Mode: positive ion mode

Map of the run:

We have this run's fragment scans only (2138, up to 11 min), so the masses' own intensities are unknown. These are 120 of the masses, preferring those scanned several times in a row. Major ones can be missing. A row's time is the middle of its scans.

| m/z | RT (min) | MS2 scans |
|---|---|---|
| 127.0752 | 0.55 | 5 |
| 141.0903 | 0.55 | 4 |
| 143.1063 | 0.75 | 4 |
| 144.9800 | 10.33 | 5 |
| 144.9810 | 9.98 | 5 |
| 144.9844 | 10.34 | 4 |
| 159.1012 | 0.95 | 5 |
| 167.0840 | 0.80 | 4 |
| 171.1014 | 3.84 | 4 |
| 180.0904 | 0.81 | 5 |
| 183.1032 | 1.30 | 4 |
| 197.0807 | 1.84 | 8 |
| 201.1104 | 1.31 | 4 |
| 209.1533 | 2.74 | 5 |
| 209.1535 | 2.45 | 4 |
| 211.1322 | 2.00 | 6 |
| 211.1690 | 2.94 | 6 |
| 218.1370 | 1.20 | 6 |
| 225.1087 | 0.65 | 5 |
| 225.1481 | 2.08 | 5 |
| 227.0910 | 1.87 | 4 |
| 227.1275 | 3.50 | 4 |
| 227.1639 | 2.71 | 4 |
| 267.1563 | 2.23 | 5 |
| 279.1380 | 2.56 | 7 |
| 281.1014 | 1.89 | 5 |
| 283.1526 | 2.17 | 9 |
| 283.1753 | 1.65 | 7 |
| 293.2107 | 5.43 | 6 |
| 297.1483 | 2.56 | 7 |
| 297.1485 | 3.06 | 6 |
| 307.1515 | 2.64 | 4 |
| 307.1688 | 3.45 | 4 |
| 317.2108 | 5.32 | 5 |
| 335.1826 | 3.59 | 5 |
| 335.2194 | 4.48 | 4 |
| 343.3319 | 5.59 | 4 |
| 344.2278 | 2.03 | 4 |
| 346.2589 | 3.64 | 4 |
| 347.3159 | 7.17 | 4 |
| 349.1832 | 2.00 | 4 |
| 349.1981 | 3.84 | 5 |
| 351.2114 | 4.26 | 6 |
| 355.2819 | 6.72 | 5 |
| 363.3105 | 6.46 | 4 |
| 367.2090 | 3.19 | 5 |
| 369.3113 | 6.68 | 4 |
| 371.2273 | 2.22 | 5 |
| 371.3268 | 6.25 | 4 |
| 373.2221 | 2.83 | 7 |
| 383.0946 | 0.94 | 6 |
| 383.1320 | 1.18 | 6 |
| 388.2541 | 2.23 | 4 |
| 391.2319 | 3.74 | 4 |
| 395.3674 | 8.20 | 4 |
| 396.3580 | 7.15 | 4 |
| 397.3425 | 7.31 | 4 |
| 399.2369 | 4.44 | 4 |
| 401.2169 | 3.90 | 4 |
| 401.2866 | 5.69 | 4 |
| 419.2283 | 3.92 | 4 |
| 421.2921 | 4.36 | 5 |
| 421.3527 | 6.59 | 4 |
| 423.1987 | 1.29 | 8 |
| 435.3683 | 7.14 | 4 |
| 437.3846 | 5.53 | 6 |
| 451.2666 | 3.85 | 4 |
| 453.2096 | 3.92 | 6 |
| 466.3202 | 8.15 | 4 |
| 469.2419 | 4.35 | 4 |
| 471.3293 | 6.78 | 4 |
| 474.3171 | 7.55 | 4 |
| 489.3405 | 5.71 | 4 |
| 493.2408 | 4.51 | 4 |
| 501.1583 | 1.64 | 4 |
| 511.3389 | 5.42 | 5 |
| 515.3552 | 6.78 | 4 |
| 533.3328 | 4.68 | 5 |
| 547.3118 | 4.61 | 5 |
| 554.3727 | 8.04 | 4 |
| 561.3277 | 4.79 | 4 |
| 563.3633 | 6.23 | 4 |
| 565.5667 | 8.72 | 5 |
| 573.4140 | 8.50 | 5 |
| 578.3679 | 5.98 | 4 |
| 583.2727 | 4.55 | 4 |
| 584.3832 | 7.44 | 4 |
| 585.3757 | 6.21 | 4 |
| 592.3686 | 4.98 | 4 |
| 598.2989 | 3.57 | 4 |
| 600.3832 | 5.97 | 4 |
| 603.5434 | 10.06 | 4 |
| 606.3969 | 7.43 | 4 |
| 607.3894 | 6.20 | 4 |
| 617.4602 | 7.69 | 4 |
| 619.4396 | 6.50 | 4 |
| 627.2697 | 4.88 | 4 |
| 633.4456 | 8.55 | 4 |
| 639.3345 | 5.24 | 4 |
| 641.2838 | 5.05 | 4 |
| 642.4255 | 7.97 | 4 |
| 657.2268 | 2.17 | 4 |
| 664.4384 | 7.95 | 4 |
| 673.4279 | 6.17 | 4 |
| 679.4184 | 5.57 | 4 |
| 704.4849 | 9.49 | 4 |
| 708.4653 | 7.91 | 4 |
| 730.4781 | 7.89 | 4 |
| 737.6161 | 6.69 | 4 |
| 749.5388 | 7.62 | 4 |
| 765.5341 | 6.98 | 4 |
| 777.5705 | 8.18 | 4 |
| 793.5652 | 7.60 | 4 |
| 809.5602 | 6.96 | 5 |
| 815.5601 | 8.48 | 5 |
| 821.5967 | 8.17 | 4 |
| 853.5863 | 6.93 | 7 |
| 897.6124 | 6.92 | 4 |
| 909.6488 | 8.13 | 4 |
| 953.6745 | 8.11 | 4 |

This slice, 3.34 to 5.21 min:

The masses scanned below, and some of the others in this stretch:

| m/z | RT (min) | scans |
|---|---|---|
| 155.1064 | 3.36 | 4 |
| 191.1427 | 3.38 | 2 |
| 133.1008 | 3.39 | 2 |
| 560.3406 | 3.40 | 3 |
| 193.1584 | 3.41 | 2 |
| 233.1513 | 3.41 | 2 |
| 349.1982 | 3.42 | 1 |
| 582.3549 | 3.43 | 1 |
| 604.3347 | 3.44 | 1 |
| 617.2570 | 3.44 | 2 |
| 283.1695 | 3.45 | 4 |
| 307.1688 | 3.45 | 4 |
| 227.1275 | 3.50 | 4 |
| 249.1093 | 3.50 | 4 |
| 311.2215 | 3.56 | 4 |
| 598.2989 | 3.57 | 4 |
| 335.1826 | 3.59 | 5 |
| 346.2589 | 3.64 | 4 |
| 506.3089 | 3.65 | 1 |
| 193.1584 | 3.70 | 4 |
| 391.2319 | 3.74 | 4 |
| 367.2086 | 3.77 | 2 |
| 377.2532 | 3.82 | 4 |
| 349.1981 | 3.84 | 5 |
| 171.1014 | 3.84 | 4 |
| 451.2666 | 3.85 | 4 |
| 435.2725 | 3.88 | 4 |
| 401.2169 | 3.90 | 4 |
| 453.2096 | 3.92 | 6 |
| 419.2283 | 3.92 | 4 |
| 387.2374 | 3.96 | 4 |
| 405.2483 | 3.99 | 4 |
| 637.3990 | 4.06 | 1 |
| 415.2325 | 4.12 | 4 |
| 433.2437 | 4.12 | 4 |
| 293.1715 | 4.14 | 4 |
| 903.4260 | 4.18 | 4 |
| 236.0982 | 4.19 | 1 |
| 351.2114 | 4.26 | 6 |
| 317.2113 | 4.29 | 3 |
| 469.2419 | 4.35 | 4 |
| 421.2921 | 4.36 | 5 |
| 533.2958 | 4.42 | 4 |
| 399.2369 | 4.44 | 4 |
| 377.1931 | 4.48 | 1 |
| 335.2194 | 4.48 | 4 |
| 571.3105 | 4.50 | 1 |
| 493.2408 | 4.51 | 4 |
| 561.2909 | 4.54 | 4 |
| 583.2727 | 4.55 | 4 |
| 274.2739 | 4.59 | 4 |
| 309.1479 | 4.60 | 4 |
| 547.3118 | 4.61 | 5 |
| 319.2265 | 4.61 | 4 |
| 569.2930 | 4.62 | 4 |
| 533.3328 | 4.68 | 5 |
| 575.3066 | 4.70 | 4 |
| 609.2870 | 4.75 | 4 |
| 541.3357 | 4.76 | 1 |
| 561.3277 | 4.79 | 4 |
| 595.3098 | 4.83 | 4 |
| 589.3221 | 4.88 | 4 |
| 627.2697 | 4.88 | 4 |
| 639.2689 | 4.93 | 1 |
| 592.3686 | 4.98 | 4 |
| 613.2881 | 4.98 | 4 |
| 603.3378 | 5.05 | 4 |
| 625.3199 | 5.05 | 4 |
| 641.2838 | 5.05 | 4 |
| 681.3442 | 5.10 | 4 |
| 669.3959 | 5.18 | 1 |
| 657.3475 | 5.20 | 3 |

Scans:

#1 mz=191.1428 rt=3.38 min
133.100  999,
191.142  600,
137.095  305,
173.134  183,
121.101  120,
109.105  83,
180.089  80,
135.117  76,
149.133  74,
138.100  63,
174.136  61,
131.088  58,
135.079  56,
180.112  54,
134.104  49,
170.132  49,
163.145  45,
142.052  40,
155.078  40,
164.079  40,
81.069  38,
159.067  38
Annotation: Ion formula C13H19O+; adduct and structure open. This scan alone may not settle the call.

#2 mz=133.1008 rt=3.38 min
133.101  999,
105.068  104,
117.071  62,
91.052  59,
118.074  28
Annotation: Ion formula C10H13+; adduct and structure open. This scan alone may not settle the call.

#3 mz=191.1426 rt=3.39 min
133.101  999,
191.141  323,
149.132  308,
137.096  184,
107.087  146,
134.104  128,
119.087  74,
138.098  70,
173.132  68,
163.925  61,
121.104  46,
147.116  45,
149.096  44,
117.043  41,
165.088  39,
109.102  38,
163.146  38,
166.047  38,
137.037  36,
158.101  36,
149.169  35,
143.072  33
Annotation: Ion formula C13H19O+; adduct and structure open. This scan alone may not settle the call. Estimated probability 0.98.
Annotated peaks: 133.101: C10H13+; 137.096: C9H13O+; 147.116: C11H15+; 149.096: C10H13O+; 149.132: C11H17+; 173.132: C13H17+; 191.141: precursor

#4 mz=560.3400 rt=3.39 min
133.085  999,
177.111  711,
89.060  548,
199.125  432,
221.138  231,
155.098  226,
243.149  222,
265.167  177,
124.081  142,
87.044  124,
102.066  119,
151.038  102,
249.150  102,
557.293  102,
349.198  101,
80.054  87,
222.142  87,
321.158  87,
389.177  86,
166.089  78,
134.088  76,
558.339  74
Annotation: Best ion formula, uncertain: C28H50NO10+. This scan alone may not settle the call. Estimated probability 0.75.
Annotated peaks: 87.044: C4H7O2+; 89.060: C4H9O2+; 133.085: C6H13O3+; 151.038: C8H7O3+; 177.111: C8H17O4+; 221.138: C10H21O5+; 249.150: C18H19N+•; 265.167: C15H23NO3+•

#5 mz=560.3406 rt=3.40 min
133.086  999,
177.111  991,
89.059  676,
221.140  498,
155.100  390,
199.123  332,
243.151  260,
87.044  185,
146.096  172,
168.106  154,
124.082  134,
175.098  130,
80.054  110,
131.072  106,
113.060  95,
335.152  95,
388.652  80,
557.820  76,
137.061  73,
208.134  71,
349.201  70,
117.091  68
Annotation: Best ion formula, uncertain: C28H50NO10+. This scan alone may not settle the call. Estimated probability 0.82.
Annotated peaks: 87.044: C4H7O2+; 89.059: C4H9O2+; 113.060: C6H9O2+; 117.091: C6H13O2+; 131.072: C9H9N+•; 133.086: C6H13O3+; 146.096: C10H12N+; 175.098: C11H13NO+•; 177.111: C8H17O4+; 208.134: C12H18NO2+; 221.140: C13H19NO2+•

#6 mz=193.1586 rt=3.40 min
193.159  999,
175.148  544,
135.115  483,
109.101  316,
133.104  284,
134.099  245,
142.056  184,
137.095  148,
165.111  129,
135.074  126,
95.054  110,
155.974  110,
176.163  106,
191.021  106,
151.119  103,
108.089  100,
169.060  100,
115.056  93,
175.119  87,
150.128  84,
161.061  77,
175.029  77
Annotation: Ion formula C13H21O+; adduct and structure open.

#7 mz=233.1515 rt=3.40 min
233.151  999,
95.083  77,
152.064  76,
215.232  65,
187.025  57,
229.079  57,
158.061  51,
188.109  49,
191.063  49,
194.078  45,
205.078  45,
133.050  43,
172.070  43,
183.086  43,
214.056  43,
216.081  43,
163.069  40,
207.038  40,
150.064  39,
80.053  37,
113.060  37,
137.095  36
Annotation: Ion formula C13H22NaO2+; adduct and structure open. This ion alone may not settle the call.

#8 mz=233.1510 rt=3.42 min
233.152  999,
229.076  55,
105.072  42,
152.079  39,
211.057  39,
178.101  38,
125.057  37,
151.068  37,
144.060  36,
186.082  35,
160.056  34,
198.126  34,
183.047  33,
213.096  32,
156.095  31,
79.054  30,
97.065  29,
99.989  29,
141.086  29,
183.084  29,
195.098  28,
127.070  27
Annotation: Ion formula C13H22NaO2+; adduct and structure open. This ion alone may not settle the call.

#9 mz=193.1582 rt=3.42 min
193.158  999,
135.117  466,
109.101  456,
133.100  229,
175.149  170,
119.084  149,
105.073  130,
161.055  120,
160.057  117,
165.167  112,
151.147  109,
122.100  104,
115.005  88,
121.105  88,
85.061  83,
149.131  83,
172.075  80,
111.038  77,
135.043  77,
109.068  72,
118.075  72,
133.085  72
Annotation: Ion formula C13H21O+; adduct and structure open.

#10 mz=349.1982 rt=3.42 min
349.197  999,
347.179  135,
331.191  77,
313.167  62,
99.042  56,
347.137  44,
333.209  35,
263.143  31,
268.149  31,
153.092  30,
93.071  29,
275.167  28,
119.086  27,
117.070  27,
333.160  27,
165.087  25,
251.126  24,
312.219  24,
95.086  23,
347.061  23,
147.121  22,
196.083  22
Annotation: Low-mass fragments fit 117.070 C9H9+.

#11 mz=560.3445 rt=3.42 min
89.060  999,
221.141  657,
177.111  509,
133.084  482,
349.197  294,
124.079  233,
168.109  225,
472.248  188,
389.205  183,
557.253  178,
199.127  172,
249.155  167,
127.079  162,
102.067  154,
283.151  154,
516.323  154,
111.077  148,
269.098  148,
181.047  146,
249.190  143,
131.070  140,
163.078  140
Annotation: Best ion formula, uncertain: C28H50NO10+. This scan alone may not settle the call.

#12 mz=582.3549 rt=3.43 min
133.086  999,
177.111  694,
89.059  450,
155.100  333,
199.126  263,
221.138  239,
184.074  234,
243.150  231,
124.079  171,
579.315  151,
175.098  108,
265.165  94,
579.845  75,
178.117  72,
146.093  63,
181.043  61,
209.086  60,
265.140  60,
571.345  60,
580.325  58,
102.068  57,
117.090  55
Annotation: Low-mass fragments fit 133.086 C6H13O3+. Often a marker: 133.086 (polyethylene glycol unit); isomers are possible.

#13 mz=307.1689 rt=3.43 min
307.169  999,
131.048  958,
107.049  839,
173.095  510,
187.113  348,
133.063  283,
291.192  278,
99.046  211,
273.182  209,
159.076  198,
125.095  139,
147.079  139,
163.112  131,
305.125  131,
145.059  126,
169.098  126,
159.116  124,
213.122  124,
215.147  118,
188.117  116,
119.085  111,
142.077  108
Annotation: Best ion formula, uncertain: C21H23O2+. Possibly formed in the source.

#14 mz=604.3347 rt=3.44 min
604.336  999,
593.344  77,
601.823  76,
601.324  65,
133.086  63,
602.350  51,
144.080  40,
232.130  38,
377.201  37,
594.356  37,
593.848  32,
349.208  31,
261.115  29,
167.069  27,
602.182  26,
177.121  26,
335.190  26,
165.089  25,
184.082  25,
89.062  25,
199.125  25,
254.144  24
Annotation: Low-mass fragments fit 144.080 C10H10N+, 133.086 C6H13O3+. Often a marker: 133.086 (polyethylene glycol unit); isomers are possible.

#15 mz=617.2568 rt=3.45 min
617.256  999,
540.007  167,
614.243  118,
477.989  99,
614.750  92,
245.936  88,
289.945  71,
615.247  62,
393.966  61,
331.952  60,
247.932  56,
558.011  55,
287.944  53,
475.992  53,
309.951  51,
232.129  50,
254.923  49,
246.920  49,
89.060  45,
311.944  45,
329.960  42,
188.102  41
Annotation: Best ion formula, uncertain: C30H42NaO12+. This scan alone may not settle the call.

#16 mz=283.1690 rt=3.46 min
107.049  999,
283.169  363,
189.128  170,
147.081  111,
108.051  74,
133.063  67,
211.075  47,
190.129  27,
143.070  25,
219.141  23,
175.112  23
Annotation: Ion C19H23O2+, likely [M+H]+ of C19H22O2; structure open. This scan alone may not settle the call. Estimated probability 0.73.
Annotated peaks: 107.049: C7H7O+; 147.081: C10H11O+; 189.128: C13H17O+; 211.075: C14H11O2+; 283.169: precursor

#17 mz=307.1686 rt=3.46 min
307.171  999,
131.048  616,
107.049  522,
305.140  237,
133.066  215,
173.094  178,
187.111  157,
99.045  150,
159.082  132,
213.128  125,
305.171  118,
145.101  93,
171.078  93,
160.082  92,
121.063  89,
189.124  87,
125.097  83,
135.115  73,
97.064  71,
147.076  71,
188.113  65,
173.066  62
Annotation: Ion formula C21H23O2+; adduct and structure open. Possibly formed in the source.

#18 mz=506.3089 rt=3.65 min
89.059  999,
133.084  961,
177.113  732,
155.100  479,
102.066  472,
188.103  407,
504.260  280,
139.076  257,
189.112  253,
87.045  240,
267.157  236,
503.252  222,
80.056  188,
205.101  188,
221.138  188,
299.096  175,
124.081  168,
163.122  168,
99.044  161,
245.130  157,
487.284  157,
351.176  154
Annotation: Low-mass fragments fit 163.122 C10H15N2+, 102.066 C3H8N3O+, 99.044 C5H7O2+.

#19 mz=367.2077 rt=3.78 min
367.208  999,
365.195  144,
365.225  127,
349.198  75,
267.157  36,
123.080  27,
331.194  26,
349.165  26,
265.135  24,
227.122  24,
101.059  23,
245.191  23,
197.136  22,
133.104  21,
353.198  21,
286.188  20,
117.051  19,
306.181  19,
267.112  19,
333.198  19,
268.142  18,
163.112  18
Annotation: Best ion formula, uncertain: C18H32NaO6+. This scan alone may not settle the call.

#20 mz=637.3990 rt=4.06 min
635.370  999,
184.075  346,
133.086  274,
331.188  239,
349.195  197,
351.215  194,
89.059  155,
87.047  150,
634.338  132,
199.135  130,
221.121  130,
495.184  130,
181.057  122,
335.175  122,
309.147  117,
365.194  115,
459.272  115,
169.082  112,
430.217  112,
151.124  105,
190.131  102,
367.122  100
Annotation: Low-mass fragments fit 133.086 C6H13O3+, 89.059 C4H9O2+. Often a marker: 133.086 (polyethylene glycol unit), 89.059 (polyethylene glycol unit); isomers are possible.

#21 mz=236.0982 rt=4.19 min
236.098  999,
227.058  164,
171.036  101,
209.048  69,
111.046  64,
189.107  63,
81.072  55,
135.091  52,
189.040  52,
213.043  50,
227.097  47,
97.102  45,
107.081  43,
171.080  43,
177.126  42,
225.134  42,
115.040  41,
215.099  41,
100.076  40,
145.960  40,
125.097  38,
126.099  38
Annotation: Low-mass fragments fit 135.091 C8H11N2+, 107.081 C3H11N2O2+.

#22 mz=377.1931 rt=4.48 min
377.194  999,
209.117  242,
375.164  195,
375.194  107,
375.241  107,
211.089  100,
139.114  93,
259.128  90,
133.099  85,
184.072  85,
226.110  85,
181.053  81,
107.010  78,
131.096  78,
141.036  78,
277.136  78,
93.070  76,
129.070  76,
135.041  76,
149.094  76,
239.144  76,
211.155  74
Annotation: Low-mass fragments fit 129.070 C10H9+, 93.070 C7H9+.

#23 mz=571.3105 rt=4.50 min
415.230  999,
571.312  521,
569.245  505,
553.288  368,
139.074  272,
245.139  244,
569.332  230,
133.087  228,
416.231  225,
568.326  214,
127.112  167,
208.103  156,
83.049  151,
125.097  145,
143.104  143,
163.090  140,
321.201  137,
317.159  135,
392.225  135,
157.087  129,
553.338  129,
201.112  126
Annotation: Low-mass fragments fit 83.049 C5H7O+.

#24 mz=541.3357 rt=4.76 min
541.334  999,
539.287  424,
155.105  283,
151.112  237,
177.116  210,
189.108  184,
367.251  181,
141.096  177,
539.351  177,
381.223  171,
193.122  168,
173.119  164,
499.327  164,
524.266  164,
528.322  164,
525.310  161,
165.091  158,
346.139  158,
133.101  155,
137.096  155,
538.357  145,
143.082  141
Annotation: Best ion formula, uncertain: C27H50NaO9+. This ion alone may not settle the call.

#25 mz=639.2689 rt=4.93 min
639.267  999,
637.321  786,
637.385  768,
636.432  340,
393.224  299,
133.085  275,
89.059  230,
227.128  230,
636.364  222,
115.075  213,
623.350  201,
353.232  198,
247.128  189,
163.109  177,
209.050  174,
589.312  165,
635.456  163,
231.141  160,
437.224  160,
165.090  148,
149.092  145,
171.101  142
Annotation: Low-mass fragments fit 171.101 C9H15O3+, 149.092 C5H13N2O3+, 115.075 C6H11O2+, 89.059 C4H9O2+. Often a marker: 89.059 (polyethylene glycol unit); isomers are possible.

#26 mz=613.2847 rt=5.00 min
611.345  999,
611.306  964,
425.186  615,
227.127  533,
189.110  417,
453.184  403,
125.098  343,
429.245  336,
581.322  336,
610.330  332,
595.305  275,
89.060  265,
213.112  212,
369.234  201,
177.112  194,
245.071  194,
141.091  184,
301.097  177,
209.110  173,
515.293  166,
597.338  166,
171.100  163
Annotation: Low-mass fragments fit 141.091 C8H13O2+, 89.060 C4H9O2+. Often a marker: 89.060 (polyethylene glycol unit); isomers are possible.

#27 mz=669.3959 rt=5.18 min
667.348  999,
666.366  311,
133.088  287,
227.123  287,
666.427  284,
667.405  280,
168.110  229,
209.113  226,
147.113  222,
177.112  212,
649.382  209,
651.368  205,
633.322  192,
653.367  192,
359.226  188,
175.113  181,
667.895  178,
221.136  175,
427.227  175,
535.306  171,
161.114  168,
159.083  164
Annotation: Low-mass fragments fit 147.113 C6H15N2O2+.

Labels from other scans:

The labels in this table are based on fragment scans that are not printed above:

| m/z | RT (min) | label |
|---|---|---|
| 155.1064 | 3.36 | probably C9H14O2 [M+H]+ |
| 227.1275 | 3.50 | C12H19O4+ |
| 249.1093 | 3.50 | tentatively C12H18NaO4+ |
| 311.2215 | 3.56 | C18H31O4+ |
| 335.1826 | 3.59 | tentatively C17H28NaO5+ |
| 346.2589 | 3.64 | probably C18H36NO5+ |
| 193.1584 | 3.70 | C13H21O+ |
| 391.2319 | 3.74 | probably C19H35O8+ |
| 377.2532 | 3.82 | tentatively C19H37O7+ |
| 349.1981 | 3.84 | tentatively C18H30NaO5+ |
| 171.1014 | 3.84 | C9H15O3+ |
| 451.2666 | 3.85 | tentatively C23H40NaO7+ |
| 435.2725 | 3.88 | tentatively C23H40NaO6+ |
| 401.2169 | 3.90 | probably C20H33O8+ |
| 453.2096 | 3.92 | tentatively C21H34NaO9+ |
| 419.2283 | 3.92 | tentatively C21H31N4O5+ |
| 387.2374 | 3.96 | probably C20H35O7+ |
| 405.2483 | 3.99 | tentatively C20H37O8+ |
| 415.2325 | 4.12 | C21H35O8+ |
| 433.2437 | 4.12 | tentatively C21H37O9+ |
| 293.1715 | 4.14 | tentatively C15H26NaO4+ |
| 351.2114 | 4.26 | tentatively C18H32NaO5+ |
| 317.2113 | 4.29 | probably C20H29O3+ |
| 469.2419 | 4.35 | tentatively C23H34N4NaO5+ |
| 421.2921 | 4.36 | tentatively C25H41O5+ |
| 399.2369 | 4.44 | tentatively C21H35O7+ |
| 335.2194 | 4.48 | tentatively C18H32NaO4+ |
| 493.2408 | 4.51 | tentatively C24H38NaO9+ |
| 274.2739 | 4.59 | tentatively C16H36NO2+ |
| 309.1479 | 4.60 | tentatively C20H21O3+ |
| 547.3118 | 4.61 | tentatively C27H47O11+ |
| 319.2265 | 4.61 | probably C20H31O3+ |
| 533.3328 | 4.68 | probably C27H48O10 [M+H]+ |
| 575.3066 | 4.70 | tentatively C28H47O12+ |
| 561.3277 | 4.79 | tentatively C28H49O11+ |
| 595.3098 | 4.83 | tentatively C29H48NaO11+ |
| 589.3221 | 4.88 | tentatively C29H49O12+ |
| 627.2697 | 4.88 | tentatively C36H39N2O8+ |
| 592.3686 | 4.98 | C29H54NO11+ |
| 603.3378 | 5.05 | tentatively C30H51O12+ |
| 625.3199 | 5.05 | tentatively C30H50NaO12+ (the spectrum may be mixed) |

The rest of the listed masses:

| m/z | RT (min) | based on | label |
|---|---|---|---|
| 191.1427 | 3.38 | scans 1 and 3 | probably C13H19O+ |
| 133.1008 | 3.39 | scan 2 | probably C10H13+ |
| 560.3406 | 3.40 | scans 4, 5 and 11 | tentatively C28H50NO10+, in a PEG-type series, so probably a contaminant |
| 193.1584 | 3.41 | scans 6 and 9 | probably C13H21O+ |
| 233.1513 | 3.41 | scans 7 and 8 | probably C13H22NaO2+ |
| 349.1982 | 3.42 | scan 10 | no label |
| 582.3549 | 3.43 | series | likely a PEG-type polymer or detergent, in a series with steps of C2H4O |
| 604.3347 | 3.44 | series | likely a PEG-type polymer or detergent, in a series with steps of C2H4O |
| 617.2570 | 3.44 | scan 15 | tentatively C30H42NaO12+ |
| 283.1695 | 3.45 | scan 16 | probably C19H22O2 [M+H]+ |
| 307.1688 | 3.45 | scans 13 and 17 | tentatively C21H23O2+ |
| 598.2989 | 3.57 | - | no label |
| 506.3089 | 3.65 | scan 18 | no label |
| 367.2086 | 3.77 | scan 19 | tentatively C18H32NaO6+ |
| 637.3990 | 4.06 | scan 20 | no label |
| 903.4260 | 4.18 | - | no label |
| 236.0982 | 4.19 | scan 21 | no label |
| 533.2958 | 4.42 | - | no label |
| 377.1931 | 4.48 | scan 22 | no label |
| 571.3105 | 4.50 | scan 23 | no label |
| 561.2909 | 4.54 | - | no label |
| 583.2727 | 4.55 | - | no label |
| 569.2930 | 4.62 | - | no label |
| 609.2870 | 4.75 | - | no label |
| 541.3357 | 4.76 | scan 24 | tentatively C27H50NaO9+ |
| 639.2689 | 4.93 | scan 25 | no label |
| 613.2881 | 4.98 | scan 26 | no label |
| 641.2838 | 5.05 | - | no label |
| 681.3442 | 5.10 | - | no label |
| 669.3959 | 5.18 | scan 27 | no label |
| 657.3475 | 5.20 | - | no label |